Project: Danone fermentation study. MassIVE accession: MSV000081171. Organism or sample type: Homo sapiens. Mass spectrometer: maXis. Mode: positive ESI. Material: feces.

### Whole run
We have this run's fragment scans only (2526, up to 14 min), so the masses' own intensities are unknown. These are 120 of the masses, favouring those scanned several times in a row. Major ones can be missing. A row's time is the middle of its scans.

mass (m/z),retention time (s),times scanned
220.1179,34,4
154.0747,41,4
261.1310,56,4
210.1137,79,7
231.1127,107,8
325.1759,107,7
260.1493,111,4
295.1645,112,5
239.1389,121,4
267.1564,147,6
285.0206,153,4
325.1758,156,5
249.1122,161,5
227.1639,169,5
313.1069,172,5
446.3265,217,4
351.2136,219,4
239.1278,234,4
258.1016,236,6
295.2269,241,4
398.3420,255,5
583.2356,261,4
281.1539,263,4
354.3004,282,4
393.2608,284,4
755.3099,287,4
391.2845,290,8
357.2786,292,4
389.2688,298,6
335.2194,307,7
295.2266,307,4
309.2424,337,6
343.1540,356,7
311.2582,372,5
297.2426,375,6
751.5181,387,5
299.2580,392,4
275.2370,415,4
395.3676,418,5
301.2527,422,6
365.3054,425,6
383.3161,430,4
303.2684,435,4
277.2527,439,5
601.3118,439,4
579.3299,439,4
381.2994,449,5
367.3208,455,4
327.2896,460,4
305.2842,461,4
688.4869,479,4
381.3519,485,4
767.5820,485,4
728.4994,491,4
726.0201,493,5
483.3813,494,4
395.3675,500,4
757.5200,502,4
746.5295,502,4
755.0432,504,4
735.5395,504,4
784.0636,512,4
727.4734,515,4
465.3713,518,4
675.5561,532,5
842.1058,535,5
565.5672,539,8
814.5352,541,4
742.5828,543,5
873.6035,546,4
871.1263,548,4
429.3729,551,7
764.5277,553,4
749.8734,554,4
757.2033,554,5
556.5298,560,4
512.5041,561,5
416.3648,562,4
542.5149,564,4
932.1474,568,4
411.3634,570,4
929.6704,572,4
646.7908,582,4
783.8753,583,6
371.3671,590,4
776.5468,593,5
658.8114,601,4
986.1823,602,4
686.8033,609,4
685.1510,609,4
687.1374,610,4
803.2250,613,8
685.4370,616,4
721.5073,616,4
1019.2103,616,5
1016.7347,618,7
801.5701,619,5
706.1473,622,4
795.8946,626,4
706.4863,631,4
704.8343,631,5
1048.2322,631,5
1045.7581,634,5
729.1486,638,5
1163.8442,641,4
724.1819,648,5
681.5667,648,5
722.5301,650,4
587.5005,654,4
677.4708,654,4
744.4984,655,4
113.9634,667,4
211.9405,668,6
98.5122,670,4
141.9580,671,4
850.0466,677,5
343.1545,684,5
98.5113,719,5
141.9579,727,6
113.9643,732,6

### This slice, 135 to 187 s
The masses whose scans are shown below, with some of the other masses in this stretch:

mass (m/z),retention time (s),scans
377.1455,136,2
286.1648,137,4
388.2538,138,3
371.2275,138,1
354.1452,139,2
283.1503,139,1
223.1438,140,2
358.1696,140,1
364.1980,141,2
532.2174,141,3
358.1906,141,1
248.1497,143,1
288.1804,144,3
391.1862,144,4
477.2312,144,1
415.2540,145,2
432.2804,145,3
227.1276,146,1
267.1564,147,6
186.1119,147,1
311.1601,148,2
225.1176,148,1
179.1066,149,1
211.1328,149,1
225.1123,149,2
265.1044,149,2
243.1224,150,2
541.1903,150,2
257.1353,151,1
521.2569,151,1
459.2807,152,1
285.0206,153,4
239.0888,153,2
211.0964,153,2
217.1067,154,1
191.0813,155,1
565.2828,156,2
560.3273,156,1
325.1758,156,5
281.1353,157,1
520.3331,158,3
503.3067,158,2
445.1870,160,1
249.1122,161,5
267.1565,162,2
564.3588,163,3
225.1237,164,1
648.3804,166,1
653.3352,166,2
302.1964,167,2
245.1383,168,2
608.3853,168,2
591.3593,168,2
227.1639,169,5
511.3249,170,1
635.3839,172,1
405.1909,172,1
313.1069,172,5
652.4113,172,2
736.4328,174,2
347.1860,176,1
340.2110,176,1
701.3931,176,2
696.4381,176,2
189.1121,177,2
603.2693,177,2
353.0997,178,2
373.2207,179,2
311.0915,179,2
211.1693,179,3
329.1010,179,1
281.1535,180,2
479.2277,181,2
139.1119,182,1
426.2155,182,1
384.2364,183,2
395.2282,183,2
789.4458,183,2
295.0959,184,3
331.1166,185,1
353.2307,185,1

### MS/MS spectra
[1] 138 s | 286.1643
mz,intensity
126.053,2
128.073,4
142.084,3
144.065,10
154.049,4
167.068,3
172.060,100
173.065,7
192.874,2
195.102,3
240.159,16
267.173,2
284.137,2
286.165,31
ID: Ion C14H24NO5+, likely [M+H]+ of C14H23NO5; structure open. Likely class: Carboxylic acids and derivatives.
Peak assignments: 144.065 C6H10NO3+ (C8H14O2 lost); 172.060 C7H10NO4+ (C7H14O lost); 240.159 C13H22NO3+ (CH2O2 lost); 286.165 C14H24NO5+ precursor

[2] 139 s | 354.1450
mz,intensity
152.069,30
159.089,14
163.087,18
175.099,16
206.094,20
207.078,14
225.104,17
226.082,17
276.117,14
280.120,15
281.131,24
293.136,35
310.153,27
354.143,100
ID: Tentative composition C19H20N3O4+. A better scan would help confirm this.

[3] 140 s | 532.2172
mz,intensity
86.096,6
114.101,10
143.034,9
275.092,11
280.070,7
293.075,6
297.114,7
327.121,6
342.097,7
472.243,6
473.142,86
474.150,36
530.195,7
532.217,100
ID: Neutral losses: C3H9N to 473.142. Low-mass fragments fit 86.096 C5H12N+.

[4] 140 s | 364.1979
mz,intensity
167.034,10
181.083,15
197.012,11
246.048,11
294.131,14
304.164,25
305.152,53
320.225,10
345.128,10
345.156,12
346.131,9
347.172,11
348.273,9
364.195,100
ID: Neutral losses: NH3 to 347.172.

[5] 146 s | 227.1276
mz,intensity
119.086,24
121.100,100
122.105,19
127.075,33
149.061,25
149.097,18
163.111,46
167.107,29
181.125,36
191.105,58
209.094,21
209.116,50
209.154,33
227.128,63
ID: Ion formula C12H19O4+; adduct and structure open.
Peak assignments: 119.086 C9H11+ (C3H8O4 lost); 121.100 C9H13+ (C3H6O4 lost); 127.075 C7H11O2+ (C5H8O2 lost); 149.097 C10H13O+ (C2H6O3 lost); 163.111 C11H15O+ (CH2O2 + H2O lost); 167.107 C10H15O2+ (C2H4O2 lost); 209.116 C12H17O3+ (H2O lost); 227.128 C12H19O4+ precursor

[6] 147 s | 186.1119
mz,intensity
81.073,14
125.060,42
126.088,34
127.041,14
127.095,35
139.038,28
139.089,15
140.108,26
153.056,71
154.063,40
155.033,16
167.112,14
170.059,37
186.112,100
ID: Tentative composition C9H16NO3+. Some main peaks are unassigned, so the spectrum may be mixed.

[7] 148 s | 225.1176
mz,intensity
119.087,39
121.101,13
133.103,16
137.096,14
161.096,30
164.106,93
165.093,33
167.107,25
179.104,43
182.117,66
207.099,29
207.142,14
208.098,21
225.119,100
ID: No annotation.

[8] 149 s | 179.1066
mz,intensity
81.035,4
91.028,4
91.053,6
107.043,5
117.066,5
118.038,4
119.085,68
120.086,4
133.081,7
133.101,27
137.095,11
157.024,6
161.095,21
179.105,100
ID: Ion C11H15O2+, likely [M+H]+ of C11H14O2; structure open. A better scan would help confirm this.
Peak assignments: 119.085 C9H11+ (C2H4O2 lost); 133.101 C10H13+ (CH2O2 lost); 137.095 C9H13O+ (C2H2O lost); 161.095 C11H13O+ (H2O lost); 179.105 C11H15O2+ precursor
Possible structures for C11H14O2 [M+H]+ (probability): 2-Phenylpropyl Acetate, CC(=O)OCC(C)c1ccccc1: 0.12; [(1R,2S,3S,6R,7R)-2-tricyclo[4.2.1.03,7]non-4-enyl] acetate, CC(=O)OC1C2CC3C=CC1C3C2: 0.03; not listed: 0.85

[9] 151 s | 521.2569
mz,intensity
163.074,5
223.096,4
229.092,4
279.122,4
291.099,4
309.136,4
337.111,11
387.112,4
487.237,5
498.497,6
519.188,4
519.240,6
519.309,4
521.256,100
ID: Tentative composition C22H42NaO12+. This ion alone may not settle the call.

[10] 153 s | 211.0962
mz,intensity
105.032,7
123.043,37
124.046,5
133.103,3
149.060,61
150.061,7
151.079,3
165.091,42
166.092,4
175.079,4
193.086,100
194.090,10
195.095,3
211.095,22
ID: Ion C11H15O4+, likely [M+H]+ of C11H14O4; structure open.
Peak assignments: 123.043 C7H7O2+ (C4H8O2 lost); 149.060 C9H9O2+ (C2H6O2 lost); 165.091 C10H13O2+ (CH2O2 lost); 193.086 C11H13O3+ (H2O lost); 211.095 C11H15O4+ precursor
Possible structures for C11H14O4 [M+H]+ (probability): O=C(O)CCCCc1cc(O)cc(O)c1: 0.42; 5-34DiHydroxyPhenylValeric acid, O=C(O)CCCCc1ccc(O)c(O)c1: 0.08; not listed: 0.50

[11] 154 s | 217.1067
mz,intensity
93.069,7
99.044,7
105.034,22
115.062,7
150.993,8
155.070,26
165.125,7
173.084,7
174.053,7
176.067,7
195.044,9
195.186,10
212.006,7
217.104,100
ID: Low-mass fragments fit 155.070 C8H11O3+, 93.069 C7H9+.

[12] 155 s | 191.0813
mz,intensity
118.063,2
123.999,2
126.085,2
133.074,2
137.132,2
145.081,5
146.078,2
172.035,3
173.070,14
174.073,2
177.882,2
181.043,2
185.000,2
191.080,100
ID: Tentative composition C10H11N2O2+.

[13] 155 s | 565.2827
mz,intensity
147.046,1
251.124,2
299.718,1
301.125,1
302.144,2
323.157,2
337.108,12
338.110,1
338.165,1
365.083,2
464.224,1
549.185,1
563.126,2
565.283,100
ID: Tentative composition C24H46NaO13+. This ion alone may not settle the call.

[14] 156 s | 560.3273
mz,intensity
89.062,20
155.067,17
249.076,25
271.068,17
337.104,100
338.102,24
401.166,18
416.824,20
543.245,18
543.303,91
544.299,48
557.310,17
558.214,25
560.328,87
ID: Ion formula C24H50NO13+; adduct and structure open. A better scan would help confirm this.

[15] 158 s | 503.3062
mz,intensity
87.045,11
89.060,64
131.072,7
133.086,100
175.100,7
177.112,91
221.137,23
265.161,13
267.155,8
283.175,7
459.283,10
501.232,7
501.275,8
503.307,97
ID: C22H46O12, seen as [M+H]+; assigned to undecaethylene glycol, OCCOCCOCCOCCOCCOCCOCCOCCOCCOCCOCCO. Likely class: Organooxygen compounds.
Peak assignments: 89.060 C4H9O2+ (*CCOCCO); 133.086 C6H13O3+ (*CCOCCOCCO); 177.112 C8H17O4+ (*CCOCCOCCOCCO); 221.137 C10H21O5+ (*CCOCCOCCOCCOCCO); 283.175 C12H27O7+ (*OCCOCCOCCOCCOCCOCCO); 503.307 C22H47O12+ precursor
Possible structures for C22H46O12 [M+H]+ (probability): undecaethylene glycol, OCCOCCOCCOCCOCCOCCOCCOCCOCCOCCOCCO: 0.92; not listed: 0.08

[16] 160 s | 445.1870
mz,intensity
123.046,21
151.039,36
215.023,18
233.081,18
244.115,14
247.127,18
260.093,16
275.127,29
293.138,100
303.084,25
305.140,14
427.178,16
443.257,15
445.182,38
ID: Tentative composition C24H29O8+. A better scan would help confirm this.

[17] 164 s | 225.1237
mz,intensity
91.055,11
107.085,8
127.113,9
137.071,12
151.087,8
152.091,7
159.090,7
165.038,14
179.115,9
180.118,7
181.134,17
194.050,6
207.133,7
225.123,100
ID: Tentative composition C11H17N2O3+.

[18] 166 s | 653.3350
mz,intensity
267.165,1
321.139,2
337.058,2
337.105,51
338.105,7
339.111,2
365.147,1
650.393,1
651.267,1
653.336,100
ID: Ion C28H54NaO15+, likely [M+Na]+ of C28H54O15; structure open. This ion alone may not settle the call.

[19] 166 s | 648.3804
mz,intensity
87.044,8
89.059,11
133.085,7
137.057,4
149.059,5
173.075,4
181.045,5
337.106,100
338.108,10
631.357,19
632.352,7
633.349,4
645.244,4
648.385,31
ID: Comes out with scan 18, and the two masses fit one molecule, C28H54O15, as [M+Na]+ there and [M+NH4]+ here. That would make the ion C28H58NO15+.
Peak assignments: 87.044 C4H7O2+; 89.059 C4H9O2+; 133.085 C6H13O3+; 149.059 C9H9O2+; 337.106 C20H17O5+; 648.385 C28H58NO15+ precursor

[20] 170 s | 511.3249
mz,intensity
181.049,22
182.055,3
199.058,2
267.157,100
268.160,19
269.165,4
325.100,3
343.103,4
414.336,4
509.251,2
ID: Ion formula C26H48NaO8+; adduct and structure open.
Peak assignments: 181.049 C9H9O4+; 267.157 C13H24NaO4+

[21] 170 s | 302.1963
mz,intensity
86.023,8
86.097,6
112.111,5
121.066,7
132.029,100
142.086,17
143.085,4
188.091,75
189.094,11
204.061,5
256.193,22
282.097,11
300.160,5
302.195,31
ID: Ion C15H28NO5+, likely [M+H]+ of C15H27NO5; structure open. Likely class: Carboxylic acids and derivatives.
Peak assignments: 86.023 C3H4NO2+; 112.111 C7H14N+ (C8H14O5 lost); 132.029 C4H6NO4+ (C11H22O lost); 142.086 C7H12NO2+ (C8H16O3 lost); 188.091 C8H14NO4+ (C7H14O lost); 302.195 C15H28NO5+ precursor

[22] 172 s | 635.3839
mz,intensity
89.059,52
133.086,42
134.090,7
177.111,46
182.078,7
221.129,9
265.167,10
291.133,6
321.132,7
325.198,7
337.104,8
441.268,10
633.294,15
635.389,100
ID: Low-mass fragments fit 133.086 C6H13O3+, 89.059 C4H9O2+. Possible markers: 133.086 (polyethylene glycol unit), 89.059 (polyethylene glycol unit).

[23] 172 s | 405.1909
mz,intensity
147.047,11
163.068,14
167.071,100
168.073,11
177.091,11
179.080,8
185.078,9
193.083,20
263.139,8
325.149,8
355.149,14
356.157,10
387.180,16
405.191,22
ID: Ion formula C22H29O7+; adduct and structure open.
Peak assignments: 167.071 C9H11O3+; 177.091 C11H13O2+; 387.180 C22H27O6+ (H2O lost); 405.191 C22H29O7+ precursor
Possible structures (probability): 5,5'-Dimethoxysecoisolariciresinol, COc1cc(CC(CO)C(CO)Cc2cc(OC)c(O)c(OC)c2)cc(OC)c1O as [M+H-H2O]+: 0.10; COc1cc(CCC(=O)c2c(O)cc(O)c(CCC(C)C)c2O)cc(OC)c1O as [M+H]+: 0.08; not listed: 0.82

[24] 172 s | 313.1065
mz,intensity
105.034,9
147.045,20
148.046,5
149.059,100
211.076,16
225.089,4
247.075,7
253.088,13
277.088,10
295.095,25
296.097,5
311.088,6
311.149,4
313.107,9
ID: Ion C18H17O5+, likely [M+H]+ of C18H16O5; structure open. A better scan would help confirm this.
Peak assignments: 105.034 C7H5O+; 147.045 C9H7O2+ (C9H10O3 lost); 149.059 C9H9O2+ (C9H8O3 lost); 211.076 C14H11O2+ (C4H6O3 lost); 247.075 C17H11O2+; 295.095 C18H15O4+ (H2O lost); 313.107 C18H17O5+ precursor

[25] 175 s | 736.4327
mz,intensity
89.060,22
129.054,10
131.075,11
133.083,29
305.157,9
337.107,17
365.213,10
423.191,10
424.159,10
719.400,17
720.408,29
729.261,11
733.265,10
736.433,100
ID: Low-mass fragments fit 89.060 C4H9O2+. Possible markers: 89.060 (polyethylene glycol unit).

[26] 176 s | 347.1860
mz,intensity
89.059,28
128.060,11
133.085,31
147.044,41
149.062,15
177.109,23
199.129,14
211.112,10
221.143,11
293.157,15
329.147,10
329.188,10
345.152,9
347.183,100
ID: Tentative composition C20H27O5+.

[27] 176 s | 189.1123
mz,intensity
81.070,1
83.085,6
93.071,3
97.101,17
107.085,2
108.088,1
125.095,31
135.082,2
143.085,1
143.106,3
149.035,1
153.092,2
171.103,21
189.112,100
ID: [M+H]+, C9H16O4, O=C(O)CCCCCCCC(=O)O, Azelaic acid [level 2]. (Lipids and lipid-like molecules > Fatty Acyls).
Peak assignments: 83.085 C6H11+ (C3H6O4 lost); 97.101 C7H13+ (C2H4O4 lost); 107.085 C8H11+; 125.095 C8H13O+ (CH2O2 + H2O lost); 143.106 C8H15O2+ (CH2O2 lost); 189.112 C9H17O4+ precursor

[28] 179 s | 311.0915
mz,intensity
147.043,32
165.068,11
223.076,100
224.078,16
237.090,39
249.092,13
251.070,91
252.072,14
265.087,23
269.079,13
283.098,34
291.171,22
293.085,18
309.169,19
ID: Ion C18H15O5+, likely [M+H]+ of C18H14O5; structure open.
Peak assignments: 147.043 C9H7O2+ (C9H8O3 lost); 223.076 C15H11O2+ (C3H4O3 lost); 237.090 C16H13O2+ (C2H2O3 lost); 249.092 C17H13O2+ (CH2O3 lost); 251.070 C16H11O3+ (C2H4O2 lost); 265.087 C17H13O3+ (CH2O2 lost); 283.098 C17H15O4+ (CO lost)

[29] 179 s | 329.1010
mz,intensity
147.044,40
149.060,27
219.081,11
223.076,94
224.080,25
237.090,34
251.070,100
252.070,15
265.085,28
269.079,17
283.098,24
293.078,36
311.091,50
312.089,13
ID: Ion formula C18H17O6+; adduct and structure open.
Peak assignments: 147.044 C9H7O2+ (C9H10O4 lost); 149.060 C9H9O2+ (C9H8O4 lost); 219.081 C16H11O+ (C2H6O5 lost); 223.076 C15H11O2+ (C3H6O4 lost); 237.090 C16H13O2+ (C2H4O4 lost); 251.070 C16H11O3+ (C2H6O3 lost); 265.085 C17H13O3+ (CH2O2 + H2O lost); 311.091 C18H15O5+ (H2O lost)

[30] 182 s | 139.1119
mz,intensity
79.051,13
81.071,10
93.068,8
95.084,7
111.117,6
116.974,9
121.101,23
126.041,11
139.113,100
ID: Ion formula C9H15O+; adduct and structure open. A better scan would help confirm this.

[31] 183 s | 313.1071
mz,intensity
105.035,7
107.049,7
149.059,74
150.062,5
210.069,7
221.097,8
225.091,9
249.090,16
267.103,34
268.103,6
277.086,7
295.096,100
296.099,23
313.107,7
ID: Ion C18H17O5+, likely [M+H]+ of C18H16O5; structure open.
Peak assignments: 107.049 C7H7O+; 149.059 C9H9O2+ (C9H8O3 lost); 221.097 C16H13O+ (C2H4O4 lost); 225.091 C15H13O2+ (C3H4O3 lost); 249.090 C17H13O2+ (CH2O2 + H2O lost); 277.086 C18H13O3+ (2 H2O lost); 295.096 C18H15O4+ (H2O lost); 313.107 C18H17O5+ precursor

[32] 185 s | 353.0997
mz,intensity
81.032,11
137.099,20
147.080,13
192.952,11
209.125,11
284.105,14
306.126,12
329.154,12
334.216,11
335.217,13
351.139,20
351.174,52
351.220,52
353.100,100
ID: Tentative composition C18H18NaO6+. This ion alone may not settle the call.

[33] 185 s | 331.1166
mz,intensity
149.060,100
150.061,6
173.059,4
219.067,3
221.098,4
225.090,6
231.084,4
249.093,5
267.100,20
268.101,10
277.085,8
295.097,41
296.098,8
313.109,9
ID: Ion C18H19O6+, likely [M+H]+ of C18H18O6; structure open.
Peak assignments: 149.060 C9H9O2+ (C9H10O4 lost); 225.090 C15H13O2+ (C3H6O4 lost); 267.100 C17H15O3+ (CH2O2 + H2O lost); 277.085 C18H13O3+ (3 H2O lost); 295.097 C18H15O4+ (2 H2O lost)

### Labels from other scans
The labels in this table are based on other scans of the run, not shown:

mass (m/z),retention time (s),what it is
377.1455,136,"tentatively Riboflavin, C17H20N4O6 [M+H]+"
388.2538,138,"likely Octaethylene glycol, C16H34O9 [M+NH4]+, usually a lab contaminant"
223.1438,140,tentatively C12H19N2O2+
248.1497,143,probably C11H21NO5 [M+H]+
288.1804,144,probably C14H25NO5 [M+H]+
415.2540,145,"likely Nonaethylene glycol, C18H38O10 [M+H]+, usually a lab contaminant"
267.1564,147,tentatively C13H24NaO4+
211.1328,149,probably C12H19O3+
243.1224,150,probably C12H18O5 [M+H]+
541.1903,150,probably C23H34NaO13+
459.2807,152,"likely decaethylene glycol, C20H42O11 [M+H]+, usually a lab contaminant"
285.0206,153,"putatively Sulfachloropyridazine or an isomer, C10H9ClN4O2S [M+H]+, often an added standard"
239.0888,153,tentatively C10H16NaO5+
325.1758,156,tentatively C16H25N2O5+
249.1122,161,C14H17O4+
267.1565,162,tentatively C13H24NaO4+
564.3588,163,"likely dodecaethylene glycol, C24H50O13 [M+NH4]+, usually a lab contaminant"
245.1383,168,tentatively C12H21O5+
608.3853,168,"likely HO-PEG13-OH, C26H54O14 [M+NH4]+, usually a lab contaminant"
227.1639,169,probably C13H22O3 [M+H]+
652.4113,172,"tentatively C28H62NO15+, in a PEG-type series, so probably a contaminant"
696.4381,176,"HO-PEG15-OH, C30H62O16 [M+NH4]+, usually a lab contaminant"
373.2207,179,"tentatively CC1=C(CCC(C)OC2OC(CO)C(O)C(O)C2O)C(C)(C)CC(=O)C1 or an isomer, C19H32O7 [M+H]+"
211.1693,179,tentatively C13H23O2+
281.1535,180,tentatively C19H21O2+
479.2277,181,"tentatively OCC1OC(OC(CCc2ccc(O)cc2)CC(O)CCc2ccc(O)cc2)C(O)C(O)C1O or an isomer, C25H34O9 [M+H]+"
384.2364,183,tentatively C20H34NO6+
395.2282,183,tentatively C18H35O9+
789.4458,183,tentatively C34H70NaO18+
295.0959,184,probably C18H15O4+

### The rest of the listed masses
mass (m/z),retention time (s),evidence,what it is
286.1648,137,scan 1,probably C14H23NO5 [M+H]+
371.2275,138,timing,"probably [M+H]+ of the molecule that gives 388.2538 (likely Octaethylene glycol), usually a lab contaminant"
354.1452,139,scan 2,tentatively C19H20N3O4+
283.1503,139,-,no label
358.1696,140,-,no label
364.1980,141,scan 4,no label
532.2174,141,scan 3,no label
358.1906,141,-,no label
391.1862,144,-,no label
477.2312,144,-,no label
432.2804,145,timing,"probably [M+NH4]+ of the molecule that gives 415.2540 (likely Nonaethylene glycol), usually a lab contaminant"
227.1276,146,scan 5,C12H19O4+
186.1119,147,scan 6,tentatively C9H16NO3+ (the spectrum may be mixed)
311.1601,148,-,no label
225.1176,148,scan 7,no label
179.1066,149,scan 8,probably C11H14O2 [M+H]+
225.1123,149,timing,probably [M+H-H2O]+ of the molecule that gives 243.1224 (C12H18O5)
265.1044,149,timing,probably [M+Na]+ of the molecule that gives 243.1224 (C12H18O5)
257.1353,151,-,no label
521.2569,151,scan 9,tentatively C22H42NaO12+
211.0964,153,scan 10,probably C11H14O4 [M+H]+
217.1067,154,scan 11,no label
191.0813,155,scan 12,tentatively C10H11N2O2+
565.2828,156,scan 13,tentatively C24H46NaO13+
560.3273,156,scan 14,probably C24H50NO13+
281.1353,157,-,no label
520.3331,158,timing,"probably [M+NH4]+ of the molecule that gives 503.3067 (undecaethylene glycol), usually a lab contaminant"
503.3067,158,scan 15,"undecaethylene glycol, C22H46O12 [M+H]+, usually a lab contaminant"
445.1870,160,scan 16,tentatively C24H29O8+
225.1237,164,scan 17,tentatively C11H17N2O3+
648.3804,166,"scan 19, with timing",probably [M+NH4]+ of the molecule that gives 653.3352 (C28H54O15)
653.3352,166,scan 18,probably C28H54O15 [M+Na]+
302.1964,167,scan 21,probably C15H27NO5 [M+H]+
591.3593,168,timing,"probably [M+H]+ of the molecule that gives 608.3853 (likely HO-PEG13-OH), usually a lab contaminant"
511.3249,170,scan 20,C26H48NaO8+
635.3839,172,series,"likely an ethoxylated polymer, in a series 44.026 Da apart in neutral mass"
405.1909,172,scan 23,C22H29O7+
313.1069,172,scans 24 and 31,probably C18H16O5 [M+H]+
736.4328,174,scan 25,no label
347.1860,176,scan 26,tentatively C20H27O5+
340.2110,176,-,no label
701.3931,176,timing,"probably [M+Na]+ of the molecule that gives 696.4381 (HO-PEG15-OH), usually a lab contaminant"
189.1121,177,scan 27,"putatively Azelaic acid, C9H16O4 [M+H]+"
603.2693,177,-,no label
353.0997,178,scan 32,tentatively C18H18NaO6+
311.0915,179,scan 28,probably C18H14O5 [M+H]+
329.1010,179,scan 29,C18H17O6+
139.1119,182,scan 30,probably C9H15O+
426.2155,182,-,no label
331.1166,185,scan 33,probably C18H18O6 [M+H]+
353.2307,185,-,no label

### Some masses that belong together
- At 138 s, 2 masses probably come from one molecule, likely Octaethylene glycol (C16H34O9), usually a lab contaminant: 388.2538 [M+NH4]+ and 371.2275 [M+H]+.
- At 145 s, 2 masses probably come from one molecule, likely Nonaethylene glycol (C18H38O10), usually a lab contaminant: 415.2540 [M+H]+ and 432.2804 [M+NH4]+.
- At 150 s, 3 masses probably come from one molecule, C12H18O5: 243.1224 [M+H]+, 265.1044 [M+Na]+ and 225.1123 [M+H-H2O]+.
- At 158 s, 2 masses probably come from one molecule, undecaethylene glycol (C22H46O12), usually a lab contaminant: 503.3067 [M+H]+ and 520.3331 [M+NH4]+.
- At 166 s, 2 masses probably come from one molecule, C28H54O15: 653.3352 [M+Na]+ and 648.3804 [M+NH4]+.
- At 168 s, 2 masses probably come from one molecule, likely HO-PEG13-OH (C26H54O14), usually a lab contaminant: 608.3853 [M+NH4]+ and 591.3593 [M+H]+.
- At 176 s, 2 masses probably come from one molecule, HO-PEG15-OH (C30H62O16), usually a lab contaminant: 696.4381 [M+NH4]+ and 701.3931 [M+Na]+.